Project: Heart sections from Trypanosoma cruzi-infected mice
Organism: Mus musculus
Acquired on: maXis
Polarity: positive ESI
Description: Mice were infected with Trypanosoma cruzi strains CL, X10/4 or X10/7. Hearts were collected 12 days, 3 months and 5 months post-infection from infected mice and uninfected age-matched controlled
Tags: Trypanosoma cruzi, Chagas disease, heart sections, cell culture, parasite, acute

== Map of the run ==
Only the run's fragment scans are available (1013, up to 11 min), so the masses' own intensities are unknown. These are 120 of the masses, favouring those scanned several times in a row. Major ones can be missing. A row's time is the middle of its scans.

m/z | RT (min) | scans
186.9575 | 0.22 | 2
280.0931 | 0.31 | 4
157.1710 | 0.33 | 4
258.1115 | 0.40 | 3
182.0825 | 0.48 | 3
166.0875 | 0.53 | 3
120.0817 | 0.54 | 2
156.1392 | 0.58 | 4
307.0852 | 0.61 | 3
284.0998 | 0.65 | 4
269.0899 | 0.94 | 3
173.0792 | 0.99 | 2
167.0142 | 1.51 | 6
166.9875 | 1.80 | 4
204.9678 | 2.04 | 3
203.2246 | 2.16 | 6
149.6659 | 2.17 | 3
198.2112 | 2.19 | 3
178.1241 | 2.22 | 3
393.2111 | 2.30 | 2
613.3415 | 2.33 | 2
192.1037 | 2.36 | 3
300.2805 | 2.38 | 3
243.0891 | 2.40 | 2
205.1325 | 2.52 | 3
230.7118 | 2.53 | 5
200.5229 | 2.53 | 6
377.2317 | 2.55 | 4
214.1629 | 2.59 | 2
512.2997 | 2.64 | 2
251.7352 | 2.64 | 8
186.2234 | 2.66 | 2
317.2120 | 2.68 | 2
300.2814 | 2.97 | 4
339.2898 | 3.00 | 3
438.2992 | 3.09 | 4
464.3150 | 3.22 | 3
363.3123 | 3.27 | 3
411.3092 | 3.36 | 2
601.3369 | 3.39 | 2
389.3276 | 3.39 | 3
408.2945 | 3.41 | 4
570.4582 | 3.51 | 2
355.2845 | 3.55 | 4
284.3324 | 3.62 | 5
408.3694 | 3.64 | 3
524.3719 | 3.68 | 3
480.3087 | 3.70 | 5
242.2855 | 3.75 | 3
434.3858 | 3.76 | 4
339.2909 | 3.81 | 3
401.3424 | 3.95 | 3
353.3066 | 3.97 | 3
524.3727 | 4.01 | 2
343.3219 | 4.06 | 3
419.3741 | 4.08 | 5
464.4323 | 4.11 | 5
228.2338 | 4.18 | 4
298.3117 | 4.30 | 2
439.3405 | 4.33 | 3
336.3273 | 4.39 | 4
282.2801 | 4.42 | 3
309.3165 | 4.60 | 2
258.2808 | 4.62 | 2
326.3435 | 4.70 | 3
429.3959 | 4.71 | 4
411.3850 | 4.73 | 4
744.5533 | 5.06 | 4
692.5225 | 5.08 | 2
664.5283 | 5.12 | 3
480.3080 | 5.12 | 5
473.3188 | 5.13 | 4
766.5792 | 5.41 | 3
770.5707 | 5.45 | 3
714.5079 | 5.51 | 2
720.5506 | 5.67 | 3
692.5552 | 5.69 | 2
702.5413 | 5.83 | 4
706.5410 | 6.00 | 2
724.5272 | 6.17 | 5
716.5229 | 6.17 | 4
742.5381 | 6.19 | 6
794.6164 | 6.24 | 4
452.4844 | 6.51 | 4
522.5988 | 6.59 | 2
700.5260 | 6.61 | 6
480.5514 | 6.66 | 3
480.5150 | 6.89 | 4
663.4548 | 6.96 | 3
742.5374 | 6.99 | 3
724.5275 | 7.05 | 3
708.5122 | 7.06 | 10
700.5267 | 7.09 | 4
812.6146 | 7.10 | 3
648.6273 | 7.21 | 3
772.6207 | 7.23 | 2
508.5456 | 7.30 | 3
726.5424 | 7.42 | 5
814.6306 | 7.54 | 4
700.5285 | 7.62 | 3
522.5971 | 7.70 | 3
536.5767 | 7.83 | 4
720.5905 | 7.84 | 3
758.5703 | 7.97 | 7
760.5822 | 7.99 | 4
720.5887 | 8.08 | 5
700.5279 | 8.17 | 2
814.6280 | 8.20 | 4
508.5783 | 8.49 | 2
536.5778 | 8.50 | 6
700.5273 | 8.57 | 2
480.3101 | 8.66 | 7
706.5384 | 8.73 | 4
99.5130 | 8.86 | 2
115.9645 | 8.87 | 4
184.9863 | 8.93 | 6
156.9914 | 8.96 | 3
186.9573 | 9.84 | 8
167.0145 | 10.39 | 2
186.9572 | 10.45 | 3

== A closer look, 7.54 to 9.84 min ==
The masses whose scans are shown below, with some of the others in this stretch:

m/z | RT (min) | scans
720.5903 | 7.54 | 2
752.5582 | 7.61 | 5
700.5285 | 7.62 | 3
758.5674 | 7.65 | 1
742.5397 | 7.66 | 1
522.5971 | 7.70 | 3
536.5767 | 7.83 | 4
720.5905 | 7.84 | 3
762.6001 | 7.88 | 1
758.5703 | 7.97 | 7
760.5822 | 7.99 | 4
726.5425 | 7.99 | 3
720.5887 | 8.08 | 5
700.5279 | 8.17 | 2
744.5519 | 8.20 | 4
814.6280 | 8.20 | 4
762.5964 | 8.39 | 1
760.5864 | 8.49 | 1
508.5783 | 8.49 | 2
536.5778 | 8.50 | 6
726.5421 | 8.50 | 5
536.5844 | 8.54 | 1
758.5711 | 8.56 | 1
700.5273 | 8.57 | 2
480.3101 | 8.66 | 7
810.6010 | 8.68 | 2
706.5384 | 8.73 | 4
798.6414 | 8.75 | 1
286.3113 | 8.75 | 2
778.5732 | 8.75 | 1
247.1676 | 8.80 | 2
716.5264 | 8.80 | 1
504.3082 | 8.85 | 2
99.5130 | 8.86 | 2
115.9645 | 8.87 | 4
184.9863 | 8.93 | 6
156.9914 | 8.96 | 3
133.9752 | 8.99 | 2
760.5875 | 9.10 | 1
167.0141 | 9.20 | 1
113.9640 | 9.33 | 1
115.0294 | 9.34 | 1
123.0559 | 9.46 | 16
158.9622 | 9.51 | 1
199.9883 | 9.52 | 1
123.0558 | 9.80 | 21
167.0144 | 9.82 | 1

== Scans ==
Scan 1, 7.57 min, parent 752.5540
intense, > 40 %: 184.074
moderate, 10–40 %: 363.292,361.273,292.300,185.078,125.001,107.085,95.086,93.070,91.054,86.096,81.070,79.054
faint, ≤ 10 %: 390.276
Ion formula C43H79NO7P+; adduct and structure open. A better scan would help confirm this.
Fragment ions: m/z 79.054 C6H7+ | m/z 81.070 C6H9+ | m/z 86.096 C5H12N+ | m/z 91.054 C7H7+ | m/z 93.070 C7H9+ | m/z 95.086 C7H11+ | m/z 107.085 C8H11+ | m/z 292.300 C20H38N+ | m/z 361.273 C23H37O3+ | m/z 363.292 C23H39O3+

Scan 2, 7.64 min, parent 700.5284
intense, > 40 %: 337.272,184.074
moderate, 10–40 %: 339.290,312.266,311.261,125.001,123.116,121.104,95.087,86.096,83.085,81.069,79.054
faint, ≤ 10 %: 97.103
Ion formula probably C39H75NO7P+. Likely class: Glycerophospholipids.
Fragment ions: m/z 79.054 C6H7+ | m/z 81.069 C6H9+ | m/z 83.085 C6H11+ | m/z 86.096 C5H12N+ | m/z 95.087 C7H11+ | m/z 97.103 C7H13+ | m/z 123.116 C9H15+ | m/z 337.272 C21H37O3+ | m/z 339.290 C21H39O3+

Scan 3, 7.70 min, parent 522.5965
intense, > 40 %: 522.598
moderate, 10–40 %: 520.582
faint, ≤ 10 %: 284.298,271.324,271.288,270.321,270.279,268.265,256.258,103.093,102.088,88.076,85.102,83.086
Ion formula probably C36H76N+.

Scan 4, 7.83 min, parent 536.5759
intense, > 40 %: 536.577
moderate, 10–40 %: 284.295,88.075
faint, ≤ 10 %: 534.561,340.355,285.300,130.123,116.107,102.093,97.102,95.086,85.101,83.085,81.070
[M+H]+ of C36H73NO; a weak lead is N-octadecyloctadecanamide, CCCCCCCCCCCCCCCCCCNC(=O)CCCCCCCCCCCCCCCCC or something close to it. Likely class: Fatty Acyls.
Fragment ions: m/z 81.070 C6H9+ | m/z 83.085 C6H11+ | m/z 85.101 C6H13+ | m/z 88.075 C4H10NO+ | m/z 95.086 C7H11+ | m/z 102.093 C5H12NO+ | m/z 116.107 C6H14NO+ | m/z 130.123 C7H16NO+ | m/z 284.295 C18H38NO+ | m/z 340.355 C22H46NO+ loss of C14H28 | m/z 536.577 C36H74NO+ precursor

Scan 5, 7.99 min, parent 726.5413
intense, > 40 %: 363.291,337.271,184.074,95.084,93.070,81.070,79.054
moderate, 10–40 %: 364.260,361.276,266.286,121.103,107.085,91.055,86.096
Ion formula probably C41H77NO7P+. A better scan would help confirm this.
Fragment ions: m/z 79.054 C6H7+ | m/z 81.070 C6H9+ | m/z 86.096 C5H12N+ | m/z 91.055 C7H7+ | m/z 93.070 C7H9+ | m/z 95.084 C7H11+ | m/z 107.085 C8H11+ | m/z 121.103 C9H13+ | m/z 266.286 C18H36N+ | m/z 337.271 C21H37O3+ | m/z 361.276 C23H37O3+ | m/z 363.291 C23H39O3+

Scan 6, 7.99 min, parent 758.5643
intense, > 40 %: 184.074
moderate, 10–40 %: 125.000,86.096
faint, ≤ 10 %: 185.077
Lipid PC 34:2 (C42H80NO8P, [M+H]+); chains and positions are not fixed.
Fragment ions: m/z 86.096 C5H12N+

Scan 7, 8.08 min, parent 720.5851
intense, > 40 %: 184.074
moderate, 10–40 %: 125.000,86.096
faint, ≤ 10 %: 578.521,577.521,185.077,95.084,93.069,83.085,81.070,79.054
Ion formula C40H83NO7P+; adduct and structure open. Likely class: Glycerophospholipids.
Fragment ions: m/z 81.070 C6H9+ | m/z 83.085 C6H11+ | m/z 86.096 C5H12N+ | m/z 577.521 C37H69O4+

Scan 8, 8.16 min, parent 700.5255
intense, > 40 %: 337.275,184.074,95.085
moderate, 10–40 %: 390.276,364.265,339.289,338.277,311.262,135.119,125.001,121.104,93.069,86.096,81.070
Ion formula probably C39H75NO7P+. Likely class: Glycerophospholipids.
Fragment ions: m/z 81.070 C6H9+ | m/z 86.096 C5H12N+ | m/z 93.069 C7H9+ | m/z 95.085 C7H11+ | m/z 337.275 C21H37O3+ | m/z 339.289 C21H39O3+ | m/z 390.276 C20H41NO4P+

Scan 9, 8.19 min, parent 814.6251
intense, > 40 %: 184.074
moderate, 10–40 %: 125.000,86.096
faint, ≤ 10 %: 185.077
C46H89NO8P+; most likely C46H88NO8P as [M+H]+. No structure assigned. Likely class: Glycerophospholipids.
Fragment ions: m/z 86.096 C5H12N+

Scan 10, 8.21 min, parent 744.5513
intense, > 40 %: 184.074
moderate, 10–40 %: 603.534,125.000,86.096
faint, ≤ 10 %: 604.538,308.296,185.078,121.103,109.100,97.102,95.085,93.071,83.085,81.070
Ion formula C41H79NO8P+; adduct and structure open. Likely class: Glycerophospholipids.
Fragment ions: m/z 81.070 C6H9+ | m/z 83.085 C6H11+ | m/z 86.096 C5H12N+ | m/z 93.071 C7H9+ | m/z 95.085 C7H11+ | m/z 97.102 C7H13+ | m/z 308.296 C20H38NO+ | m/z 603.534 C39H71O4+ loss of C2H8NO4P

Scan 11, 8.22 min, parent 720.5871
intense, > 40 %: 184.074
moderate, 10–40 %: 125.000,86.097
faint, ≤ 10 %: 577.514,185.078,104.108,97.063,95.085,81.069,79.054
Lipid: PC O-32:0 (C40H82NO7P, [M+H]+). Sum composition; the individual chains are not resolved.
Fragment ions: m/z 79.054 C6H7+ | m/z 81.069 C6H9+ | m/z 86.097 C5H12N+ | m/z 95.085 C7H11+ | m/z 97.063 C6H9O+

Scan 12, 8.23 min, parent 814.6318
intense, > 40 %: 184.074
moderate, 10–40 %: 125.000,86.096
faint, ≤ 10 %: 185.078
Level 3: PC 38:2 | C46H88NO8P | [M+H]+. Only the total of carbons and double bonds is known.
Fragment ions: m/z 86.096 C5H12N+

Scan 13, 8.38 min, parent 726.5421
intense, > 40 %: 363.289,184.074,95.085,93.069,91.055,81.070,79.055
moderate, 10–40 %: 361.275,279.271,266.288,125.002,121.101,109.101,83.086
Precursor ion composition C41H77NO7P+; no structure assigned.
Fragment ions: m/z 79.055 C6H7+ | m/z 81.070 C6H9+ | m/z 83.086 C6H11+ | m/z 91.055 C7H7+ | m/z 93.069 C7H9+ | m/z 95.085 C7H11+ | m/z 109.101 C8H13+ | m/z 121.101 C9H13+ | m/z 279.271 C19H35O+ | m/z 361.275 C23H37O3+ | m/z 363.289 C23H39O3+

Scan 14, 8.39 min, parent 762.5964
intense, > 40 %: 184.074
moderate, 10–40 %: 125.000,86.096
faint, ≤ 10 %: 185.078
Lipid PC 34:0 (C42H84NO8P, [M+H]+); chains and positions are not fixed.
Fragment ions: m/z 86.096 C5H12N+

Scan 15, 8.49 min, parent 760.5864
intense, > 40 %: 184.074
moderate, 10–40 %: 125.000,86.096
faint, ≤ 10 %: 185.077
Lipid: PC 34:1 (C42H82NO8P, [M+H]+). Sum composition; the individual chains are not resolved.
Fragment ions: m/z 86.096 C5H12N+

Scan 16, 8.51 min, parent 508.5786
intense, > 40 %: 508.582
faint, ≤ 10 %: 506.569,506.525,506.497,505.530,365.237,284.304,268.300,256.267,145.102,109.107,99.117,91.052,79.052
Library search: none. Formula: undetermined. Small ions: 99.117 C7H15+.

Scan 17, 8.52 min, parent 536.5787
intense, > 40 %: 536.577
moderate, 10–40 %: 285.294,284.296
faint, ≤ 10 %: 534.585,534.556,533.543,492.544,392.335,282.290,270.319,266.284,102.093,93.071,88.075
C36H74NO+; most likely C36H73NO as [M+H]+. No structure assigned.
Fragment ions: m/z 88.075 C4H10NO+ | m/z 93.071 C7H9+ | m/z 102.093 C5H12NO+ | m/z 266.284 C18H36N+ | m/z 270.319 C18H40N+ | m/z 284.296 C18H38NO+ | m/z 536.577 C36H74NO+ precursor
Possible structures for C36H73NO [M+H]+ (probability): N-octadecyloctadecanamide, CCCCCCCCCCCCCCCCCCNC(=O)CCCCCCCCCCCCCCCCC (0.43) | 16-methyl-N-(16-methylheptadecyl)heptadecanamide, CC(C)CCCCCCCCCCCCCCCNC(=O)CCCCCCCCCCCCCCC(C)C (0.04) | other (0.53)

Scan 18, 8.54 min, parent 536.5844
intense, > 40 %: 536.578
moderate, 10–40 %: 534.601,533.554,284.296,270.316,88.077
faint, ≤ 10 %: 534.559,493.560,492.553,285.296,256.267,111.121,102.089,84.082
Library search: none. Formula: undetermined. Small ions: 88.077 C4H10NO+, 84.082 C5H10N+. Often a marker: 84.082 (lysine or pipecolate immonium); isomers are possible.

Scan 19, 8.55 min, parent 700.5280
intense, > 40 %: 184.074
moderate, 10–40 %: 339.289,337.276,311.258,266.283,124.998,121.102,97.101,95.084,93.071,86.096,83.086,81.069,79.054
Ion formula probably C39H75NO7P+. Likely class: Glycerophospholipids.
Fragment ions: m/z 79.054 C6H7+ | m/z 81.069 C6H9+ | m/z 83.086 C6H11+ | m/z 86.096 C5H12N+ | m/z 93.071 C7H9+ | m/z 95.084 C7H11+ | m/z 97.101 C7H13+ | m/z 121.102 C9H13+ | m/z 266.283 C18H36N+ | m/z 311.258 C19H35O3+ | m/z 337.276 C21H37O3+ | m/z 339.289 C21H39O3+

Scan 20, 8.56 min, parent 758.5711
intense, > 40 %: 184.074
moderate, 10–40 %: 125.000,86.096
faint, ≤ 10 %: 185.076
Level 3: PC 34:2 | C42H80NO8P | [M+H]+. Sum composition; the individual chains are not resolved.
Fragment ions: m/z 86.096 C5H12N+

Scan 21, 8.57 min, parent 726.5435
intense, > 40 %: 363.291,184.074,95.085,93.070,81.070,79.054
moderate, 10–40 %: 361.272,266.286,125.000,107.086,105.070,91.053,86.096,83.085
Ion formula C39H78NNaO7P+; adduct and structure open. Likely class: Glycerophospholipids. This ion alone may not settle the call.
Fragment ions: m/z 81.070 C6H9+ | m/z 83.085 C6H11+ | m/z 86.096 C5H12N+ | m/z 93.070 C7H9+ | m/z 105.070 C8H9+ | m/z 107.086 C8H11+ | m/z 266.286 C18H36N+

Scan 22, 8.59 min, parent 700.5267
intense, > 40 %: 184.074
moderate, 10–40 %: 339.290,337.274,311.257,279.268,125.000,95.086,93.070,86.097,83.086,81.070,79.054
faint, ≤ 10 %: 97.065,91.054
Ion formula C39H75NO7P+; adduct and structure open. Likely class: Glycerophospholipids.
Fragment ions: m/z 79.054 C6H7+ | m/z 81.070 C6H9+ | m/z 83.086 C6H11+ | m/z 86.097 C5H12N+ | m/z 91.054 C7H7+ | m/z 93.070 C7H9+ | m/z 95.086 C7H11+ | m/z 97.065 C6H9O+ | m/z 279.268 C19H35O+ | m/z 311.257 C19H35O3+ | m/z 337.274 C21H37O3+ | m/z 339.290 C21H39O3+

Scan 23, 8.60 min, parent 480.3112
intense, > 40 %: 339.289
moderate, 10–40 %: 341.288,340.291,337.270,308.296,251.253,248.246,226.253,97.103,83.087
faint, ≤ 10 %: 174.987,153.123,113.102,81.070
[M+H]+ of LPE 18:1, C23H46NO7P (rule-based lipid annotation).
Fragment ions: m/z 81.070 C6H9+ | m/z 83.087 C6H11+ | m/z 226.253 C15H32N+ | m/z 308.296 C20H38NO+ loss of C3H9O6P | m/z 339.289 C21H39O3+ loss of C2H8NO4P

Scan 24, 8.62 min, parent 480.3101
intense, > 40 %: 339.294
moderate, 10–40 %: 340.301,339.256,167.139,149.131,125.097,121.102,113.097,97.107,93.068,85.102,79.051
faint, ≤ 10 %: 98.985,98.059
[M+H]+ of LPE 18:1, C23H46NO7P (rule-based lipid annotation). The chain is known only by its carbons and double bonds.
Fragment ions: m/z 85.102 C6H13+ | m/z 93.068 C7H9+ | m/z 98.059 C5H8NO+ | m/z 98.985 H4O4P+ | m/z 113.097 C7H13O+ | m/z 121.102 C9H13+ | m/z 125.097 C8H13O+ | m/z 149.131 C11H17+ | m/z 339.256 C20H35O4+

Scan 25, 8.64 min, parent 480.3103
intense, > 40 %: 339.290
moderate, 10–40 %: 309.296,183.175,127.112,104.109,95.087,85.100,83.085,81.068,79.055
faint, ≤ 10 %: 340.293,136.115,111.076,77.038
Level 3: LPE 18:1 | C23H46NO7P | [M+H]+.
Fragment ions: m/z 77.038 C6H5+ | m/z 79.055 C6H7+ | m/z 83.085 C6H11+ | m/z 85.100 C6H13+ | m/z 95.087 C7H11+ | m/z 127.112 C8H15O+ | m/z 183.175 C12H23O+ | m/z 339.290 C21H39O3+ loss of C2H8NO4P

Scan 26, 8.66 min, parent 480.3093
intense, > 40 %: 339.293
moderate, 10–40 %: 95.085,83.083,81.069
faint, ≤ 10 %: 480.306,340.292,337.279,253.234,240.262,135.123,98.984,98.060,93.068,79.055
Level 3: LPE 18:1 | C23H46NO7P | [M+H]+.
Fragment ions: m/z 79.055 C6H7+ | m/z 81.069 C6H9+ | m/z 95.085 C7H11+ | m/z 98.060 C5H8NO+ | m/z 339.293 C21H39O3+ loss of C2H8NO4P | m/z 480.306 C23H47NO7P+ precursor

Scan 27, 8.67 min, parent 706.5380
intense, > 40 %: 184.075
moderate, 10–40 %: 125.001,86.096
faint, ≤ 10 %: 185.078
Fragments are those of a phosphatidylcholine. Mass fits PC 30:0, C38H76NO8P, as [M+H]+. Sum composition; the individual chains are not resolved.
Fragment ions: m/z 86.096 C5H12N+

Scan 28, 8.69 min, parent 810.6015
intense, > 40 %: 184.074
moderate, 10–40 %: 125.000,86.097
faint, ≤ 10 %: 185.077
Lipid: PC 38:4 (C46H84NO8P, [M+H]+). Sum composition; the individual chains are not resolved.
Fragment ions: m/z 86.097 C5H12N+

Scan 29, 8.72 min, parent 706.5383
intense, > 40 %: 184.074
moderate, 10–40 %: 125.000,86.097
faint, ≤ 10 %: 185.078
PC 30:0, C38H76NO8P, [M+H]+; phosphatidylcholine by its class-specific fragments. Sum composition; the individual chains are not resolved.
Fragment ions: m/z 86.097 C5H12N+

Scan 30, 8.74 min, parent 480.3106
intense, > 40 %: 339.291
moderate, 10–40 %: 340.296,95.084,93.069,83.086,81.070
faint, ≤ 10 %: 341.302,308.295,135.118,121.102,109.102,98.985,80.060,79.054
[M+H]+ of LPE 18:1, C23H46NO7P (rule-based lipid annotation).
Fragment ions: m/z 79.054 C6H7+ | m/z 81.070 C6H9+ | m/z 83.086 C6H11+ | m/z 93.069 C7H9+ | m/z 95.084 C7H11+ | m/z 98.985 H4O4P+ | m/z 109.102 C8H13+ | m/z 121.102 C9H13+ | m/z 135.118 C10H15+ | m/z 308.295 C20H38NO+ loss of C3H9O6P | m/z 339.291 C21H39O3+ loss of C2H8NO4P

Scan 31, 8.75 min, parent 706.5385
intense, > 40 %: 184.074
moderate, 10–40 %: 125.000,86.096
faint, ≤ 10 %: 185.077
Level 3: PC 30:0 | C38H76NO8P | [M+H]+. Sum composition; the individual chains are not resolved.
Fragment ions: m/z 86.096 C5H12N+

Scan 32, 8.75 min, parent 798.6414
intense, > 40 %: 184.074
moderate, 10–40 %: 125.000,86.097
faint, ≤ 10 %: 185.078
ether phosphatidylcholine; PC O-38:3; C46H88NO7P; [M+H]+. Sum composition; the individual chains are not resolved.
Fragment ions: m/z 86.097 C5H12N+

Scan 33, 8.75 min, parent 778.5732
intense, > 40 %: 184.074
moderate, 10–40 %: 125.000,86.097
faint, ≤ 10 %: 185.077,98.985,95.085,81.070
Ion formula probably C45H81NO7P+. Likely class: Glycerophospholipids.
Fragment ions: m/z 86.097 C5H12N+ | m/z 95.085 C7H11+

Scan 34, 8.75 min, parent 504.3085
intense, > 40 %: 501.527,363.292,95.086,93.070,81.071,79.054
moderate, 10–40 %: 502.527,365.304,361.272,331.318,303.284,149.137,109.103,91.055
Fragments are those of a lysophosphatidylethanolamine. Mass fits LPE 20:3, C25H46NO7P, as [M+H]+. Double-bond position and branching are not determined.
Fragment ions: m/z 79.054 C6H7+ | m/z 81.071 C6H9+ | m/z 91.055 C7H7+ | m/z 93.070 C7H9+ | m/z 95.086 C7H11+ | m/z 109.103 C8H13+ | m/z 331.318 C20H43O3+ loss of C5H4NO4P | m/z 361.272 C23H37O3+ | m/z 363.292 C23H39O3+ loss of C2H8NO4P | m/z 365.304 C23H41O3+ loss of C2H6NO4P

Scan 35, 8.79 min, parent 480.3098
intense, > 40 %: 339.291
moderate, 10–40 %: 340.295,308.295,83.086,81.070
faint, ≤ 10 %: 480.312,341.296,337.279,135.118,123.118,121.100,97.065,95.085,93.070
[M+H]+ of LPE 18:1, C23H46NO7P (rule-based lipid annotation). The chain is known only by its carbons and double bonds.
Fragment ions: m/z 81.070 C6H9+ | m/z 83.086 C6H11+ | m/z 93.070 C7H9+ | m/z 95.085 C7H11+ | m/z 97.065 C6H9O+ | m/z 121.100 C9H13+ | m/z 123.118 C9H15+ | m/z 135.118 C10H15+ | m/z 308.295 C20H38NO+ loss of C3H9O6P | m/z 339.291 C21H39O3+ loss of C2H8NO4P | m/z 480.312 C23H47NO7P+ precursor

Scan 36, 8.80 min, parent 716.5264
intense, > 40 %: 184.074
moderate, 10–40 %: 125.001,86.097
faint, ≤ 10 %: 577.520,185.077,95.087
Ion formula C39H75NO8P+; adduct and structure open. Likely class: Glycerophospholipids.
Fragment ions: m/z 86.097 C5H12N+ | m/z 577.520 C37H69O4+ loss of C2H6NO4P

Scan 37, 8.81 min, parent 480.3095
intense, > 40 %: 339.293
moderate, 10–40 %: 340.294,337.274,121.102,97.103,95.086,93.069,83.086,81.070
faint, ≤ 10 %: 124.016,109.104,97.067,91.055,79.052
LPE 18:1, C23H46NO7P, [M+H]+; lysophosphatidylethanolamine by its class-specific fragments. Double-bond position and branching are not determined.
Fragment ions: m/z 81.070 C6H9+ | m/z 83.086 C6H11+ | m/z 91.055 C7H7+ | m/z 93.069 C7H9+ | m/z 95.086 C7H11+ | m/z 97.103 C7H13+ | m/z 121.102 C9H13+ | m/z 124.016 C2H7NO3P+ | m/z 337.274 C21H37O3+ | m/z 339.293 C21H39O3+ loss of C2H8NO4P

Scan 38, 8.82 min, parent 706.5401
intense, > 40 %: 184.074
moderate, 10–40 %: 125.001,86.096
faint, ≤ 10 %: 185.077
PC 30:0, C38H76NO8P, [M+H]+; phosphatidylcholine by its class-specific fragments.
Fragment ions: m/z 86.096 C5H12N+

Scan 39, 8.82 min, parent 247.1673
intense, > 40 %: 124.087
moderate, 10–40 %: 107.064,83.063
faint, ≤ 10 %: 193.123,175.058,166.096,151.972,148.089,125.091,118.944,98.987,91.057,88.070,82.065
Ion formula probably C12H19N6+.
Fragment ions: m/z 82.065 C5H8N+ loss of C7H11N5 | m/z 124.087 C6H10N3+ loss of C6H9N3 | m/z 148.089 C8H10N3+ loss of C4H9N3

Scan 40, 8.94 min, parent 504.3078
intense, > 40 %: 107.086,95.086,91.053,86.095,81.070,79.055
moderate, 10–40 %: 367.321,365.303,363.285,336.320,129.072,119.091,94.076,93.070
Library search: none. Formula: undetermined. Mass differences fit C2H8NO4P to 363.285. Small ions: 107.086 C8H11+, 86.095 C5H12N+, 79.055 C6H7+. Often a marker: 86.095 (leucine or isoleucine immonium); isomers are possible.

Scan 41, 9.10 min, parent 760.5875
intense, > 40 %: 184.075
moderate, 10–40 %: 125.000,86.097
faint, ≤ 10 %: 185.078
Fragments are those of a phosphatidylcholine. Mass fits PC 34:1, C42H82NO8P, as [M+H]+. Only the total of carbons and double bonds is known.
Fragment ions: m/z 86.097 C5H12N+

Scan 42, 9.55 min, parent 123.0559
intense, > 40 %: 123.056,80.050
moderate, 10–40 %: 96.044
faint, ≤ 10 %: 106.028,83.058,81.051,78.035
Nicotinamide, NC(=O)c1cccnc1; C6H6N2O, [M+H]+. No standard was run. Likely class: Pyridines and derivatives.
Fragment ions: m/z 78.035 C5H4N+ loss of CH3NO | m/z 80.050 C5H6N+ loss of HNCO | m/z 96.044 C5H6NO+ loss of HCN | m/z 106.028 C6H4NO+ loss of NH3 | m/z 123.056 C6H7N2O+ precursor
Possible structures for C6H6N2O [M+H]+ (probability): Nicotinamide, NC(=O)c1cccnc1 (0.90) | other (0.10)

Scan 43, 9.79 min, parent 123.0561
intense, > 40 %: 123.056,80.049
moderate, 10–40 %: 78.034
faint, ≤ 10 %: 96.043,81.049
Nicotinamide, NC(=O)c1cccnc1; C6H6N2O, [M+H]+. No standard was run. Likely class: Pyridines and derivatives.
Fragment ions: m/z 78.034 C5H4N+ loss of CH3NO | m/z 80.049 C5H6N+ loss of HNCO | m/z 96.043 C5H6NO+ loss of HCN | m/z 123.056 C6H7N2O+ precursor
Possible structures for C6H6N2O [M+H]+ (probability): Nicotinamide, NC(=O)c1cccnc1 (0.90) | other (0.10)

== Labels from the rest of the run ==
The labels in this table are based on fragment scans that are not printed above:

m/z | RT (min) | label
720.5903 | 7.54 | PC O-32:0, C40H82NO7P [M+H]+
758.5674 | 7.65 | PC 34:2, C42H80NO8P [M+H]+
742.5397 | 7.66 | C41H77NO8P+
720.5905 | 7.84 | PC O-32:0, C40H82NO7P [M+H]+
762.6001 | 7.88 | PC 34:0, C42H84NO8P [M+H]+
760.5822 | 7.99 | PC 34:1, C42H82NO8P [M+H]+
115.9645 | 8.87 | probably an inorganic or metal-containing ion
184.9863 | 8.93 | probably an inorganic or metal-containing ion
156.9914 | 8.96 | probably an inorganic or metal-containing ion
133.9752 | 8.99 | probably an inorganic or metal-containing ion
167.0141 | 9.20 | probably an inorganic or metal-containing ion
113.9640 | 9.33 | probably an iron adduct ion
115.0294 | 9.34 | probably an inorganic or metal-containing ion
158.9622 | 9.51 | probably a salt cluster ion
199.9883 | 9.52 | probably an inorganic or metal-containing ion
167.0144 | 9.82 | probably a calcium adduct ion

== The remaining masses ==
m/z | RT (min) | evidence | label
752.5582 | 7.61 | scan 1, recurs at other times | probably C43H79NO7P+ (perhaps background, or a peak's tail)
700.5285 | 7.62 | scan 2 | tentatively C39H75NO7P+
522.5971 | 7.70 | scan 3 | tentatively C36H76N+
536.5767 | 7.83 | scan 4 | tentatively N-octadecyloctadecanamide or an isomer, C36H73NO [M+H]+, usually a lab contaminant
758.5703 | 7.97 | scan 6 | PC 34:2, C42H80NO8P [M+H]+
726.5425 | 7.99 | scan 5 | tentatively C41H77NO7P+
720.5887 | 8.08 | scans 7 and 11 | PC O-32:0, C40H82NO7P [M+H]+
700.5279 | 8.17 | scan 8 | tentatively C39H75NO7P+
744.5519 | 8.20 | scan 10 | C41H79NO8P+
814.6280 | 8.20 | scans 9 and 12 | PC 38:2, C46H88NO8P [M+H]+
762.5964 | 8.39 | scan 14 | PC 34:0, C42H84NO8P [M+H]+
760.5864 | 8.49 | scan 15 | PC 34:1, C42H82NO8P [M+H]+
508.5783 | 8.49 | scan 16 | unassigned
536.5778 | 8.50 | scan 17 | probably C36H73NO [M+H]+
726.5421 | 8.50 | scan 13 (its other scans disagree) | C41H77NO7P+
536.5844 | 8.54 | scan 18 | unassigned
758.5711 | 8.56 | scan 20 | PC 34:2, C42H80NO8P [M+H]+
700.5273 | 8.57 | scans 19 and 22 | tentatively C39H75NO7P+
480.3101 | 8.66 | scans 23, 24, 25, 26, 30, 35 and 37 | LPE 18:1, C23H46NO7P [M+H]+
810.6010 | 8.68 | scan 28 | PC 38:4, C46H84NO8P [M+H]+
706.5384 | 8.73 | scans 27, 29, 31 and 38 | PC 30:0, C38H76NO8P [M+H]+
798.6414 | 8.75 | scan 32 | PC O-38:3, C46H88NO7P [M+H]+
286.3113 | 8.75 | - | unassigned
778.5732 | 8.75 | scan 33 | tentatively C45H81NO7P+
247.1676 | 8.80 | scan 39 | tentatively C12H19N6+
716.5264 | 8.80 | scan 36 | C39H75NO8P+
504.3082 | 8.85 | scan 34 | LPE 20:3, C25H46NO7P [M+H]+
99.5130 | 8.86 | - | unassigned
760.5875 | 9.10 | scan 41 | PC 34:1, C42H82NO8P [M+H]+
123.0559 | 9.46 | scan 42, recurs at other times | Nicotinamide, C6H6N2O [M+H]+ (perhaps background, or a peak's tail)
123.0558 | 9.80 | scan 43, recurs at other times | Nicotinamide, C6H6N2O [M+H]+ (perhaps background, or a peak's tail)